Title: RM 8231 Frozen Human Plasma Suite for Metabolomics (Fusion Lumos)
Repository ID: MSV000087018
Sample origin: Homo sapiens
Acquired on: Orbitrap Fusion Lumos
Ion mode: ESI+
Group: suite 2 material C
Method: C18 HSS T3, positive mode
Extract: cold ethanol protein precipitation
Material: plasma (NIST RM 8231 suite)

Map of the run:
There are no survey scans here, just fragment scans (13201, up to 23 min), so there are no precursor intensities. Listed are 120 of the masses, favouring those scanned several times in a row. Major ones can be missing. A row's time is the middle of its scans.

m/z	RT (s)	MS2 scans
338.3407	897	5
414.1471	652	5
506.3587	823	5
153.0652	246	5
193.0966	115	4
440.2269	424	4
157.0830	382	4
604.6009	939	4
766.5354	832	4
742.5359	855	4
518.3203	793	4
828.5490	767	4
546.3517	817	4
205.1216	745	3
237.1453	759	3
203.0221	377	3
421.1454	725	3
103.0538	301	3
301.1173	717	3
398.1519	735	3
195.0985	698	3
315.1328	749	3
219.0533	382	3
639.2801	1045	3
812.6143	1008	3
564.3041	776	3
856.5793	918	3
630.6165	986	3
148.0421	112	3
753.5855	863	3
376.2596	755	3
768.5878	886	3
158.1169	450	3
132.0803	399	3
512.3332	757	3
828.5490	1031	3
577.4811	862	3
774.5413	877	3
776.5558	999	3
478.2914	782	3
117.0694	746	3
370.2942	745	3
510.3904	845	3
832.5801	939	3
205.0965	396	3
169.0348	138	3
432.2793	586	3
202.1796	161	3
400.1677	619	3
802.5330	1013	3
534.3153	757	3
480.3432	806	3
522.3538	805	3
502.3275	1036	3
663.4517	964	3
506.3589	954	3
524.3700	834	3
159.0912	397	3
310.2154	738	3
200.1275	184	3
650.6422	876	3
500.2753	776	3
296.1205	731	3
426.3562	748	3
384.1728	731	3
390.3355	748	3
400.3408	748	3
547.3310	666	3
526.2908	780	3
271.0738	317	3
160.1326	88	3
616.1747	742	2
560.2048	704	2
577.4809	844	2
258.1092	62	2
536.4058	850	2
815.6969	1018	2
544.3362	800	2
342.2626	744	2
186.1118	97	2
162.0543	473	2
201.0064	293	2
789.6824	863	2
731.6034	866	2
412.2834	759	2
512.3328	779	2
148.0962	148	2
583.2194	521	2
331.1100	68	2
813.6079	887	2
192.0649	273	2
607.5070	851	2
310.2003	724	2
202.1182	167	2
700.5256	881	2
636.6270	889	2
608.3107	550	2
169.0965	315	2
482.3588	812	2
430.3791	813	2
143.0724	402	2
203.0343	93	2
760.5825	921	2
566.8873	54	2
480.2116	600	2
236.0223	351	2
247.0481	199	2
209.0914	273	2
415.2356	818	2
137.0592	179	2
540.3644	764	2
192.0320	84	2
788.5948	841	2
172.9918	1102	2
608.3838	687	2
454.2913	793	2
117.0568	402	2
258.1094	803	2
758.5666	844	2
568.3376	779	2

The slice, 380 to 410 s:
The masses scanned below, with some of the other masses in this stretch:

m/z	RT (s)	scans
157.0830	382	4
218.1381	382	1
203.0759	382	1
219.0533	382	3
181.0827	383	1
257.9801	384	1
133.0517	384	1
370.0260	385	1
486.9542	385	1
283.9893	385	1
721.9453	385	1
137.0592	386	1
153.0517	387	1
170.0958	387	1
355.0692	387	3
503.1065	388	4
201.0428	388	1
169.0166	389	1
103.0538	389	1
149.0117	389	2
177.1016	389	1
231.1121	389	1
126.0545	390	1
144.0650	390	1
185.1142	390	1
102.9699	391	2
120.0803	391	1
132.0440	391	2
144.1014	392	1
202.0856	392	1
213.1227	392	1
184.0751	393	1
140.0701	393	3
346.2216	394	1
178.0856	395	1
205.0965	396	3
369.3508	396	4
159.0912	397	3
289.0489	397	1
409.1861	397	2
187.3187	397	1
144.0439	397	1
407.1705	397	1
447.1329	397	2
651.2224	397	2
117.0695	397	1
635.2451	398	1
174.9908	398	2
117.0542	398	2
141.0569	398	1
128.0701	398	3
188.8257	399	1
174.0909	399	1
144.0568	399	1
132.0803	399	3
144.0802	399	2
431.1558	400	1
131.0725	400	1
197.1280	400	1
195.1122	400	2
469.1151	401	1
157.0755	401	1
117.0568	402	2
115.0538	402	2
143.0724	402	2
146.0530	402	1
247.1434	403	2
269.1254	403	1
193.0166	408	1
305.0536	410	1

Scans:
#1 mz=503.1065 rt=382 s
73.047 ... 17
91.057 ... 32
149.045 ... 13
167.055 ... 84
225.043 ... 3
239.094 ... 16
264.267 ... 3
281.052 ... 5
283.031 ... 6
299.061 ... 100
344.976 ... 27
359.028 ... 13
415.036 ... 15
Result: Reads as siloxane background ion.

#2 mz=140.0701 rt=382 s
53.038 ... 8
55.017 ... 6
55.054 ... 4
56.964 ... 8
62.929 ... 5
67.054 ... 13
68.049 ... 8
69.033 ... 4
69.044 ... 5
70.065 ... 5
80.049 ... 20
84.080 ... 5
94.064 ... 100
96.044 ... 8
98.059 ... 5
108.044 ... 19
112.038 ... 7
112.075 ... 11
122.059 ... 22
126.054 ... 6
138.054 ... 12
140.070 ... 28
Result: Ion formula C7H10NO2+; adduct and structure open.
Assigned peaks:
- m/z 53.038 C4H5+
- m/z 55.017 C3H3O+
- m/z 67.054 C5H7+
- m/z 68.049 C4H6N+
- m/z 69.033 C4H5O+
- m/z 70.065 C4H8N+
- m/z 80.049 C5H6N+
- m/z 84.080 C5H10N+
- m/z 94.064 C6H8N+
- m/z 96.044 C5H6NO+
- m/z 98.059 C5H8NO+
- m/z 108.044 C6H6NO+
- m/z 112.038 C5H6NO2+
- m/z 112.075 C6H10NO+
- m/z 122.059 C7H8NO+
- m/z 126.054 C6H8NO2+
- m/z 140.070 precursor

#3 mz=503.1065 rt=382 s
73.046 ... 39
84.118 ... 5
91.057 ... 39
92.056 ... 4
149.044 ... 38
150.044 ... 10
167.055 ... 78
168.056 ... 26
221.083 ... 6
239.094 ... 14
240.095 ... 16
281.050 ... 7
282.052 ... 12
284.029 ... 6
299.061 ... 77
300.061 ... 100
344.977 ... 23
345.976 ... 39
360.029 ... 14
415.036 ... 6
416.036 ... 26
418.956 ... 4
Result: Reads as siloxane background ion.

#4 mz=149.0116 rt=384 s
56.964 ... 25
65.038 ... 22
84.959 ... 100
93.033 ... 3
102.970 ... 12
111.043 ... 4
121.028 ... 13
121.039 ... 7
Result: Mass differences fit C2H6O to 102.970.

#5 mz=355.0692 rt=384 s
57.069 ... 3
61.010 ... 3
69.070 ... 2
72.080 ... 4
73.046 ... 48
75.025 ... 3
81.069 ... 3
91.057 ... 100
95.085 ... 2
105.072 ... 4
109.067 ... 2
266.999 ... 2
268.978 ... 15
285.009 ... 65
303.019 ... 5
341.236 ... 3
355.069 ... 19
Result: Reads as siloxane background ion.

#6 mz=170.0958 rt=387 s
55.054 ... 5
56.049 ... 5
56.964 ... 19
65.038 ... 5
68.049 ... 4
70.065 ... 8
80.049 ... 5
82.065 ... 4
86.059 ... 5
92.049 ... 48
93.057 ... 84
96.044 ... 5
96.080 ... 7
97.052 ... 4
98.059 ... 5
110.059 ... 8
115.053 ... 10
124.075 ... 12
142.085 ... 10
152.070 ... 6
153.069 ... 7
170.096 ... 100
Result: Ion formula C12H12N+; adduct and structure open. Likely class: Benzene and substituted derivatives.
Assigned peaks:
- m/z 55.054 C4H7+
- m/z 56.049 C3H6N+
- m/z 65.038 C5H5+
- m/z 68.049 C4H6N+
- m/z 70.065 C4H8N+
- m/z 80.049 C5H6N+
- m/z 82.065 C5H8N+
- m/z 92.049 C6H6N+
- m/z 93.057 C6H7N+•
- m/z 115.053 C9H7+
- m/z 153.069 C12H9+
- m/z 170.096 precursor

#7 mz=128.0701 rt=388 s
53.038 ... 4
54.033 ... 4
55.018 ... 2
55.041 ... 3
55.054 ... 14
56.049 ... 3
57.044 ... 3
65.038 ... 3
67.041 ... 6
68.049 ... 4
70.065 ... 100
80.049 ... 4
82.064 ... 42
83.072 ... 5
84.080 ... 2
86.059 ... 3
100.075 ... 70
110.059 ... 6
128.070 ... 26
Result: Ion formula C6H10NO2+; adduct and structure open.
Assigned peaks:
- m/z 55.054 C4H7+
- m/z 70.065 C4H8N+
- m/z 80.049 C5H6N+
- m/z 82.064 C5H8N+
- m/z 100.075 C5H10NO+
- m/z 110.059 C6H8NO+
- m/z 128.070 precursor

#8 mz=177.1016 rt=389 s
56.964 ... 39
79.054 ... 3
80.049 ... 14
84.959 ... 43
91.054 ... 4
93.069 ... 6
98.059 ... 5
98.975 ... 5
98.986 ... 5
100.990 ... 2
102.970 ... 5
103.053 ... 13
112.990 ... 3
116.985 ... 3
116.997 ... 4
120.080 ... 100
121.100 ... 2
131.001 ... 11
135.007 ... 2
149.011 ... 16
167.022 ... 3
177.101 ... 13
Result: Ion formula C10H13N2O+; adduct and structure open. Possibly formed in the source.
Assigned peaks:
- m/z 80.049 C5H6N+
- m/z 93.069 C7H9+
- m/z 98.059 C5H8NO+
- m/z 103.053 C8H7+
- m/z 120.080 C8H10N+
- m/z 177.101 precursor

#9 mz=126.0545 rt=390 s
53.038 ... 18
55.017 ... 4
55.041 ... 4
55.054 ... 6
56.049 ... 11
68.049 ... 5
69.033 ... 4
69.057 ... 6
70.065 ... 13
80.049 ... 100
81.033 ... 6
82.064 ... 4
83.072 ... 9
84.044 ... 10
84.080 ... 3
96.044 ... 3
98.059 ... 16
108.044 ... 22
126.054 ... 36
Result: Ion formula C6H8NO2+; adduct and structure open.
Assigned peaks:
- m/z 53.038 C4H5+
- m/z 55.054 C4H7+
- m/z 56.049 C3H6N+
- m/z 68.049 C4H6N+
- m/z 70.065 C4H8N+
- m/z 80.049 C5H6N+
- m/z 81.033 C5H5O+
- m/z 82.064 C5H8N+
- m/z 84.044 C4H6NO+
- m/z 98.059 C5H8NO+
- m/z 108.044 C6H6NO+
- m/z 126.054 precursor

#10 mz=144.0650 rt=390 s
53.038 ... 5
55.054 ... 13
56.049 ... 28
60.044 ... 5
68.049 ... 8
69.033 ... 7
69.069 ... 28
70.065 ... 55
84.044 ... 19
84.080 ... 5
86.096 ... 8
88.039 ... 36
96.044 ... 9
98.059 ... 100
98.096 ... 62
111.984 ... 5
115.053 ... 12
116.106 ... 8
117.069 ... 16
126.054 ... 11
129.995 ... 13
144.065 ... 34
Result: Ion formula C6H10NO3+; adduct and structure open.
Assigned peaks:
- m/z 53.038 C4H5+
- m/z 55.054 C4H7+
- m/z 56.049 C3H6N+
- m/z 60.044 C2H6NO+
- m/z 68.049 C4H6N+
- m/z 69.033 C4H5O+
- m/z 69.069 C5H9+
- m/z 70.065 C4H8N+
- m/z 84.044 C4H6NO+
- m/z 88.039 C3H6NO2+
- m/z 96.044 C5H6NO+
- m/z 98.059 C5H8NO+
- m/z 126.054 C6H8NO2+
- m/z 144.065 precursor

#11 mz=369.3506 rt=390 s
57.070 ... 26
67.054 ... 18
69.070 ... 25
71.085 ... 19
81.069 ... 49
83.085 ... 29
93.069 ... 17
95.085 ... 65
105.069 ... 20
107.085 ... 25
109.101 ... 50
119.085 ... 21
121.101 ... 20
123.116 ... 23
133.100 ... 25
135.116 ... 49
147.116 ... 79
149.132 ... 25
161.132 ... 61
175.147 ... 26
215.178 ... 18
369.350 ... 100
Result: Ion formula C27H45+; adduct and structure open. Likely class: Steroids and steroid derivatives.
Assigned peaks:
- m/z 57.070 C4H9+
- m/z 67.054 C5H7+
- m/z 69.070 C5H9+
- m/z 71.085 C5H11+
- m/z 81.069 C6H9+
- m/z 83.085 C6H11+
- m/z 93.069 C7H9+
- m/z 95.085 C7H11+
- m/z 105.069 C8H9+
- m/z 107.085 C8H11+
- m/z 109.101 C8H13+
- m/z 119.085 C9H11+
- m/z 121.101 C9H13+
- m/z 123.116 C9H15+
- m/z 133.100 C10H13+
- m/z 135.116 C10H15+
- m/z 147.116 C11H15+
- m/z 149.132 C11H17+
- m/z 161.132 C12H17+
- m/z 175.147 C13H19+
- m/z 215.178 C16H23+
- m/z 369.350 precursor

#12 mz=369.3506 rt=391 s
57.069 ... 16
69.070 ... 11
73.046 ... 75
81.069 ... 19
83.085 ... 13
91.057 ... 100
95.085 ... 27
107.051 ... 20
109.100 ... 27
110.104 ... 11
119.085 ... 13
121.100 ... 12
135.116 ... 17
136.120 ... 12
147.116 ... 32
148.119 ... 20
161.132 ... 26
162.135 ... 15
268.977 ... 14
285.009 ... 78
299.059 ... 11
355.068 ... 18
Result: Ion formula C27H45+; adduct and structure open. This scan alone may not settle the call. Much of the strong signal is not assigned to this ion.

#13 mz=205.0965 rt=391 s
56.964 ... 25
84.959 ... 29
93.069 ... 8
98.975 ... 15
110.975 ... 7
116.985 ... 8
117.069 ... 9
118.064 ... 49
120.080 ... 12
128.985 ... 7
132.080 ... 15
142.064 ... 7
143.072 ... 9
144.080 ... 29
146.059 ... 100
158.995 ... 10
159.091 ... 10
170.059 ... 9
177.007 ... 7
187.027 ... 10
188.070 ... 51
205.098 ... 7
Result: C11H12N2O2, [M+H]+: Tryptophan or an isomer (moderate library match). NC(Cc1c[nH]c2ccccc12)C(=O)O. Class: Organoheterocyclic compounds / Indoles and derivatives.
Assigned peaks:
- m/z 117.069 C9H9+
- m/z 118.064 C8H8N+
- m/z 132.080 C9H10N+
- m/z 142.064 C10H8N+
- m/z 144.080 C10H10N+
- m/z 146.059 C9H8NO+
- m/z 159.091 C10H11N2+
- m/z 170.059 C11H8NO+
- m/z 188.070 C11H10NO2+
- m/z 205.098 precursor

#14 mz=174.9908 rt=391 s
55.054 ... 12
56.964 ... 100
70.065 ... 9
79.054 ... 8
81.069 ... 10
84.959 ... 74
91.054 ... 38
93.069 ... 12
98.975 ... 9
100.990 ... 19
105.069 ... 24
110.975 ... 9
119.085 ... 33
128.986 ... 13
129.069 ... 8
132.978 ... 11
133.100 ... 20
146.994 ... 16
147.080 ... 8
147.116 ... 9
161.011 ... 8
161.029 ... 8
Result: Mass differences fit CH2O2 to 128.986, C2H2O3 to 100.990.

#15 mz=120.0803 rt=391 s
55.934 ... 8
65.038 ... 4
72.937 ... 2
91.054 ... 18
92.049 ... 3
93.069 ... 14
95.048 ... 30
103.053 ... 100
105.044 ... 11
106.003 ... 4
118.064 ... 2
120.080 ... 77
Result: Ion formula C8H10N+; adduct and structure open. Possibly formed in the source.
Assigned peaks:
- m/z 91.054 C7H7+
- m/z 93.069 C7H9+
- m/z 103.053 C8H7+
- m/z 120.080 precursor

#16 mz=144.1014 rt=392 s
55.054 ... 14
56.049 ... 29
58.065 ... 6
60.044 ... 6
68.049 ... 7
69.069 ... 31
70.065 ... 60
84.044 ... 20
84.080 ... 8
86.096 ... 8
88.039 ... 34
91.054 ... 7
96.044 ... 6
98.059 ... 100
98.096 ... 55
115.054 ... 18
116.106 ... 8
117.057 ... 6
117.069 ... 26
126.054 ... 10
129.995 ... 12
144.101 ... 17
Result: Ion formula C7H14NO2+; adduct and structure open.
Assigned peaks:
- m/z 55.054 C4H7+
- m/z 56.049 C3H6N+
- m/z 58.065 C3H8N+
- m/z 60.044 C2H6NO+
- m/z 68.049 C4H6N+
- m/z 69.069 C5H9+
- m/z 70.065 C4H8N+
- m/z 84.044 C4H6NO+
- m/z 84.080 C5H10N+
- m/z 86.096 C5H12N+
- m/z 88.039 C3H6NO2+
- m/z 91.054 C7H7+
- m/z 96.044 C5H6NO+
- m/z 98.059 C5H8NO+
- m/z 98.096 C6H12N+
- m/z 116.106 C6H14NO+
- m/z 144.101 precursor

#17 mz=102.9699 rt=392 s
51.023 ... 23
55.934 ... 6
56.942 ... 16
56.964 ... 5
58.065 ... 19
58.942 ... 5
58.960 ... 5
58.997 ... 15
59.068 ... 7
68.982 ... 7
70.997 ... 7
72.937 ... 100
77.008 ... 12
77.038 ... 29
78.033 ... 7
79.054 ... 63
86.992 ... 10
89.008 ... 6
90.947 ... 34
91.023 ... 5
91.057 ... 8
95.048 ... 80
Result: Unassigned.

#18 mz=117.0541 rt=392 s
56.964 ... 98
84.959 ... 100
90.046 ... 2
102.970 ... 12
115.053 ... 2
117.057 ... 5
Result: Best ion formula, uncertain: C5H9O3+. The call may need more than this one scan. Much of the strong signal is not assigned to this ion.

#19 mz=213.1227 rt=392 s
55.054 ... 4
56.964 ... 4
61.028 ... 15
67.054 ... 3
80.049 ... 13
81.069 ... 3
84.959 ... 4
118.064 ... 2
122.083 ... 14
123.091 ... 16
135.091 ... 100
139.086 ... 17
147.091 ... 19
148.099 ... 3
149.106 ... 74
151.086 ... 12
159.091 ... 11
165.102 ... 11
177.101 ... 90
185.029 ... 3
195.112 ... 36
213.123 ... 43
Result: Ion formula C10H17N2O3+; adduct and structure open. Likely class: Diazines.
Assigned peaks:
- m/z 61.028 C2H5O2+
- m/z 80.049 C5H6N+
- m/z 122.083 C7H10N2+•
- m/z 123.091 C7H11N2+
- m/z 135.091 C8H11N2+
- m/z 139.086 C7H11N2O+
- m/z 147.091 C9H11N2+
- m/z 149.106 C9H13N2+
- m/z 151.086 C8H11N2O+
- m/z 159.091 C10H11N2+
- m/z 165.102 C9H13N2O+
- m/z 177.101 C10H13N2O+
- m/z 195.112 C10H15N2O2+
- m/z 213.123 precursor

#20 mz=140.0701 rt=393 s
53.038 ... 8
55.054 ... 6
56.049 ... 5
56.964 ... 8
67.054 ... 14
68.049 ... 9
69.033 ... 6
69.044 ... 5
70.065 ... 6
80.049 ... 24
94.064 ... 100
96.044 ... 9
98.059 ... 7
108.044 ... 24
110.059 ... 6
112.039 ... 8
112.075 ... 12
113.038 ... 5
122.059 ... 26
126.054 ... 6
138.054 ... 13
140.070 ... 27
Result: Ion formula C7H10NO2+; adduct and structure open.
Assigned peaks:
- m/z 53.038 C4H5+
- m/z 55.054 C4H7+
- m/z 56.049 C3H6N+
- m/z 67.054 C5H7+
- m/z 68.049 C4H6N+
- m/z 69.033 C4H5O+
- m/z 70.065 C4H8N+
- m/z 80.049 C5H6N+
- m/z 94.064 C6H8N+
- m/z 96.044 C5H6NO+
- m/z 98.059 C5H8NO+
- m/z 108.044 C6H6NO+
- m/z 110.059 C6H8NO+
- m/z 112.039 C5H6NO2+
- m/z 112.075 C6H10NO+
- m/z 122.059 C7H8NO+
- m/z 126.054 C6H8NO2+
- m/z 140.070 precursor
Structure candidates, most likely first:
- deferiprone, Cc1c(O)c(=O)ccn1C as [M+H]+: 7%
- 5-(hydroxymethyl)-1-methylpyrrole-2-carbaldehyde, Cn1c(C=O)ccc1CO as [M+H]+: 6%
- 1,4-dimethylpyridin-1-ium-2,3-diol, Cc1cc[n+](C)c(O)c1O as [M+H]+: 3%
- something else: 84%

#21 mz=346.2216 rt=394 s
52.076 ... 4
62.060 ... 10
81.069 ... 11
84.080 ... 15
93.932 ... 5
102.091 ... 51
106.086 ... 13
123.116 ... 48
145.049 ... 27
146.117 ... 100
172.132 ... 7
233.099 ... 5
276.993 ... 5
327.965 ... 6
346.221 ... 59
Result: Likely formula C17H31NO6 ([M+H]+, ion C17H32NO6+).
Assigned peaks:
- m/z 62.060 C2H8NO+
- m/z 81.069 C6H9+
- m/z 84.080 C5H10N+
- m/z 102.091 C5H12NO+
- m/z 106.086 C4H12NO2+
- m/z 123.116 C9H15+
- m/z 145.049 C6H9O4+
- m/z 146.117 C7H16NO2+
- m/z 172.132 C9H18NO2+
- m/z 233.099 C10H17O6+
- m/z 346.221 precursor
Structure candidates for C17H31NO6 [M+H]+, most likely first:
- CC1(C)CC(O)CC(C)(C)N1CCOCCOC(=O)CCC(=O)O (in silico): 15%
- something else: 85%

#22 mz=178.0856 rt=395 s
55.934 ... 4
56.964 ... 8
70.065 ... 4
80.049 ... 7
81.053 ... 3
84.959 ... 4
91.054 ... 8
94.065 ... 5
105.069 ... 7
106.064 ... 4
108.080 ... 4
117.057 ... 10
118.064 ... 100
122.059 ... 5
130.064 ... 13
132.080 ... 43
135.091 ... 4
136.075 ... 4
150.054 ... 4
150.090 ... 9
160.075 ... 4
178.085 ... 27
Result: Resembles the [M+H]+ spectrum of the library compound (CC(=O)N1CCc2ccccc2C1CC(=O)O, m/z 234.1125); the precursor differs by -C3H4O. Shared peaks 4, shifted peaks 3. Ion C10H12NO2+, neutral C10H11NO2. The link is tentative.
Assigned peaks:
- m/z 91.054 C7H7+
- m/z 105.069 C8H9+
- m/z 117.057 C8H7N+•
- m/z 118.064 C8H8N+
- m/z 132.080 C9H10N+
- m/z 136.075 C8H10NO+
- m/z 160.075 C10H10NO+
- m/z 178.085 precursor

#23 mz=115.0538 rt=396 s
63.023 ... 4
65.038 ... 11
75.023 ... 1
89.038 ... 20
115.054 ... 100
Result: Ion formula C9H7+; adduct and structure open. Possibly formed in the source.
Assigned peaks:
- m/z 63.023 C5H3+
- m/z 65.038 C5H5+
- m/z 89.038 C7H5+
- m/z 115.054 precursor

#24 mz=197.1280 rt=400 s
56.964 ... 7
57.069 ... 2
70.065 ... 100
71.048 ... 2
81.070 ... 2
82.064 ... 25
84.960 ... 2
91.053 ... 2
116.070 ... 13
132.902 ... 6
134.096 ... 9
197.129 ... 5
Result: Likely formula C10H16N2O2 ([M+H]+, ion C10H17N2O2+). Likely class: Carboxylic acids and derivatives.
Assigned peaks:
- m/z 70.065 C4H8N+
- m/z 82.064 C5H8N+
- m/z 116.070 C5H10NO2+
- m/z 134.096 C9H12N+
- m/z 197.129 precursor

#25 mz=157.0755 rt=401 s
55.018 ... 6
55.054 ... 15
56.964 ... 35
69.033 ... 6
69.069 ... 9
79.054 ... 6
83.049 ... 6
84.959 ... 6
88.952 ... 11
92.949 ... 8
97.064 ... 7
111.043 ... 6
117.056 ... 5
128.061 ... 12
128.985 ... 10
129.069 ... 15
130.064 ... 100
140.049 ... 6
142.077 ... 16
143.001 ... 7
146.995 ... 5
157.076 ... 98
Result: Likely formula C10H8N2 ([M+H]+, ion C10H9N2+).

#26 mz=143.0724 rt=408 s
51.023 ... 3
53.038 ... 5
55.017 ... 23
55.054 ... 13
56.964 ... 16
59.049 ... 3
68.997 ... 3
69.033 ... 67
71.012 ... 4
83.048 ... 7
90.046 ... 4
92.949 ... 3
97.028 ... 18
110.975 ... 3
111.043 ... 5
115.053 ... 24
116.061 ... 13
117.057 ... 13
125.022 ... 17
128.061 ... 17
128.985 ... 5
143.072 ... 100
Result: Mass differences fit HCN to 116.061. By mass alone: 115.053 C9H7+.

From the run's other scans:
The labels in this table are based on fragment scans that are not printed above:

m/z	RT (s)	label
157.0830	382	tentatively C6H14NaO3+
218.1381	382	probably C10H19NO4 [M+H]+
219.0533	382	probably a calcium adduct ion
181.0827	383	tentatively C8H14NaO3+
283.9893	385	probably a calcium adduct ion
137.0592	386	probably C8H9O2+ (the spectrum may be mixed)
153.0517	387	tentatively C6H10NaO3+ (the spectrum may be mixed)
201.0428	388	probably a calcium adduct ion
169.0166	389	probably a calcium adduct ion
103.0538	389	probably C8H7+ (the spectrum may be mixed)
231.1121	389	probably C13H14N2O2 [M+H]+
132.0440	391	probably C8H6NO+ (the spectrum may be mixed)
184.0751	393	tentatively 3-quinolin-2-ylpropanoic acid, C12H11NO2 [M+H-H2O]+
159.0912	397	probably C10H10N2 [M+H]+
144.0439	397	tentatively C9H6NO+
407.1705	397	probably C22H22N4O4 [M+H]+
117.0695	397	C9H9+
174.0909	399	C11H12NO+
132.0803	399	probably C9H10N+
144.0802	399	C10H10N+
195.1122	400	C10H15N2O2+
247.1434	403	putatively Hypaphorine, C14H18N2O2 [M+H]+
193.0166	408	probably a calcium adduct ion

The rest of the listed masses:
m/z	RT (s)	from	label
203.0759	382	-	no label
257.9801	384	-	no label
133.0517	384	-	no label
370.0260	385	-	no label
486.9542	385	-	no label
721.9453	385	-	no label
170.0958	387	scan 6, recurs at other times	C12H12N+ (perhaps background, or a peak's tail)
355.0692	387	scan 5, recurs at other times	probably a siloxane background ion (perhaps background, or a peak's tail)
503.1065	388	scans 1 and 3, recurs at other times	probably a siloxane background ion (perhaps background, or a peak's tail)
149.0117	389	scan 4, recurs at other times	no label (perhaps background, or a peak's tail)
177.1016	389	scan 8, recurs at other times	C10H13N2O+ (perhaps background, or a peak's tail)
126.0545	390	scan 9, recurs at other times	C6H8NO2+ (perhaps background, or a peak's tail)
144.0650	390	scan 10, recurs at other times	C6H10NO3+ (perhaps background, or a peak's tail)
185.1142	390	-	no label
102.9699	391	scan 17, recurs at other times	no label (perhaps background, or a peak's tail)
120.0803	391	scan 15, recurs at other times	C8H10N+ (perhaps background, or a peak's tail)
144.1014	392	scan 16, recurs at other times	C7H14NO2+ (perhaps background, or a peak's tail)
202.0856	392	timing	probably [M+H]+ of the molecule that gives 184.0751 (tentatively 3-quinolin-2-ylpropanoic acid)
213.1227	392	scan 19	C10H17N2O3+
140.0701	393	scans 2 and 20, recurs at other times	C7H10NO2+ (perhaps background, or a peak's tail)
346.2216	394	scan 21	probably C17H31NO6 [M+H]+
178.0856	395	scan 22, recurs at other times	probably C10H11NO2 [M+H]+ (perhaps background, or a peak's tail)
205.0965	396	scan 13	tentatively Tryptophan or an isomer, C11H12N2O2 [M+H]+
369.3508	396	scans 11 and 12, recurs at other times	C27H45+ (perhaps background, or a peak's tail)
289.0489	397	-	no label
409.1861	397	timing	probably [2M+H]+ of the molecule that gives 205.0965 (tentatively Tryptophan or an isomer)
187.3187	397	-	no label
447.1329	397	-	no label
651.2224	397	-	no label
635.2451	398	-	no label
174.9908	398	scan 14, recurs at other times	no label (perhaps background, or a peak's tail)
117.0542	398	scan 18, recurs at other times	tentatively C5H9O3+ (the spectrum may be mixed) (perhaps background, or a peak's tail)
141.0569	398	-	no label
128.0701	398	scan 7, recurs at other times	C6H10NO2+ (perhaps background, or a peak's tail)
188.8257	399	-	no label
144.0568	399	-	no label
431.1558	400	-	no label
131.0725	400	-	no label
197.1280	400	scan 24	probably C10H16N2O2 [M+H]+
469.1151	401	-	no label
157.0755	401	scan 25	probably C10H8N2 [M+H]+
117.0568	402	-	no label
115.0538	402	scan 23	C9H7+
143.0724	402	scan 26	no label
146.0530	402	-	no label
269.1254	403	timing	probably [M+Na]+ of the molecule that gives 247.1434 (putatively Hypaphorine)
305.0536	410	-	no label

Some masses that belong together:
- At 393 s, 2 masses probably come from one molecule, tentatively 3-quinolin-2-ylpropanoic acid (C12H11NO2): 184.0751 [M+H-H2O]+ and 202.0856 [M+H]+.
- At 396 s, 2 masses probably come from one molecule, tentatively Tryptophan or an isomer (C11H12N2O2): 205.0965 [M+H]+ and 409.1861 [2M+H]+.
- At 403 s, 2 masses probably come from one molecule, putatively Hypaphorine (C14H18N2O2): 247.1434 [M+H]+ and 269.1254 [M+Na]+.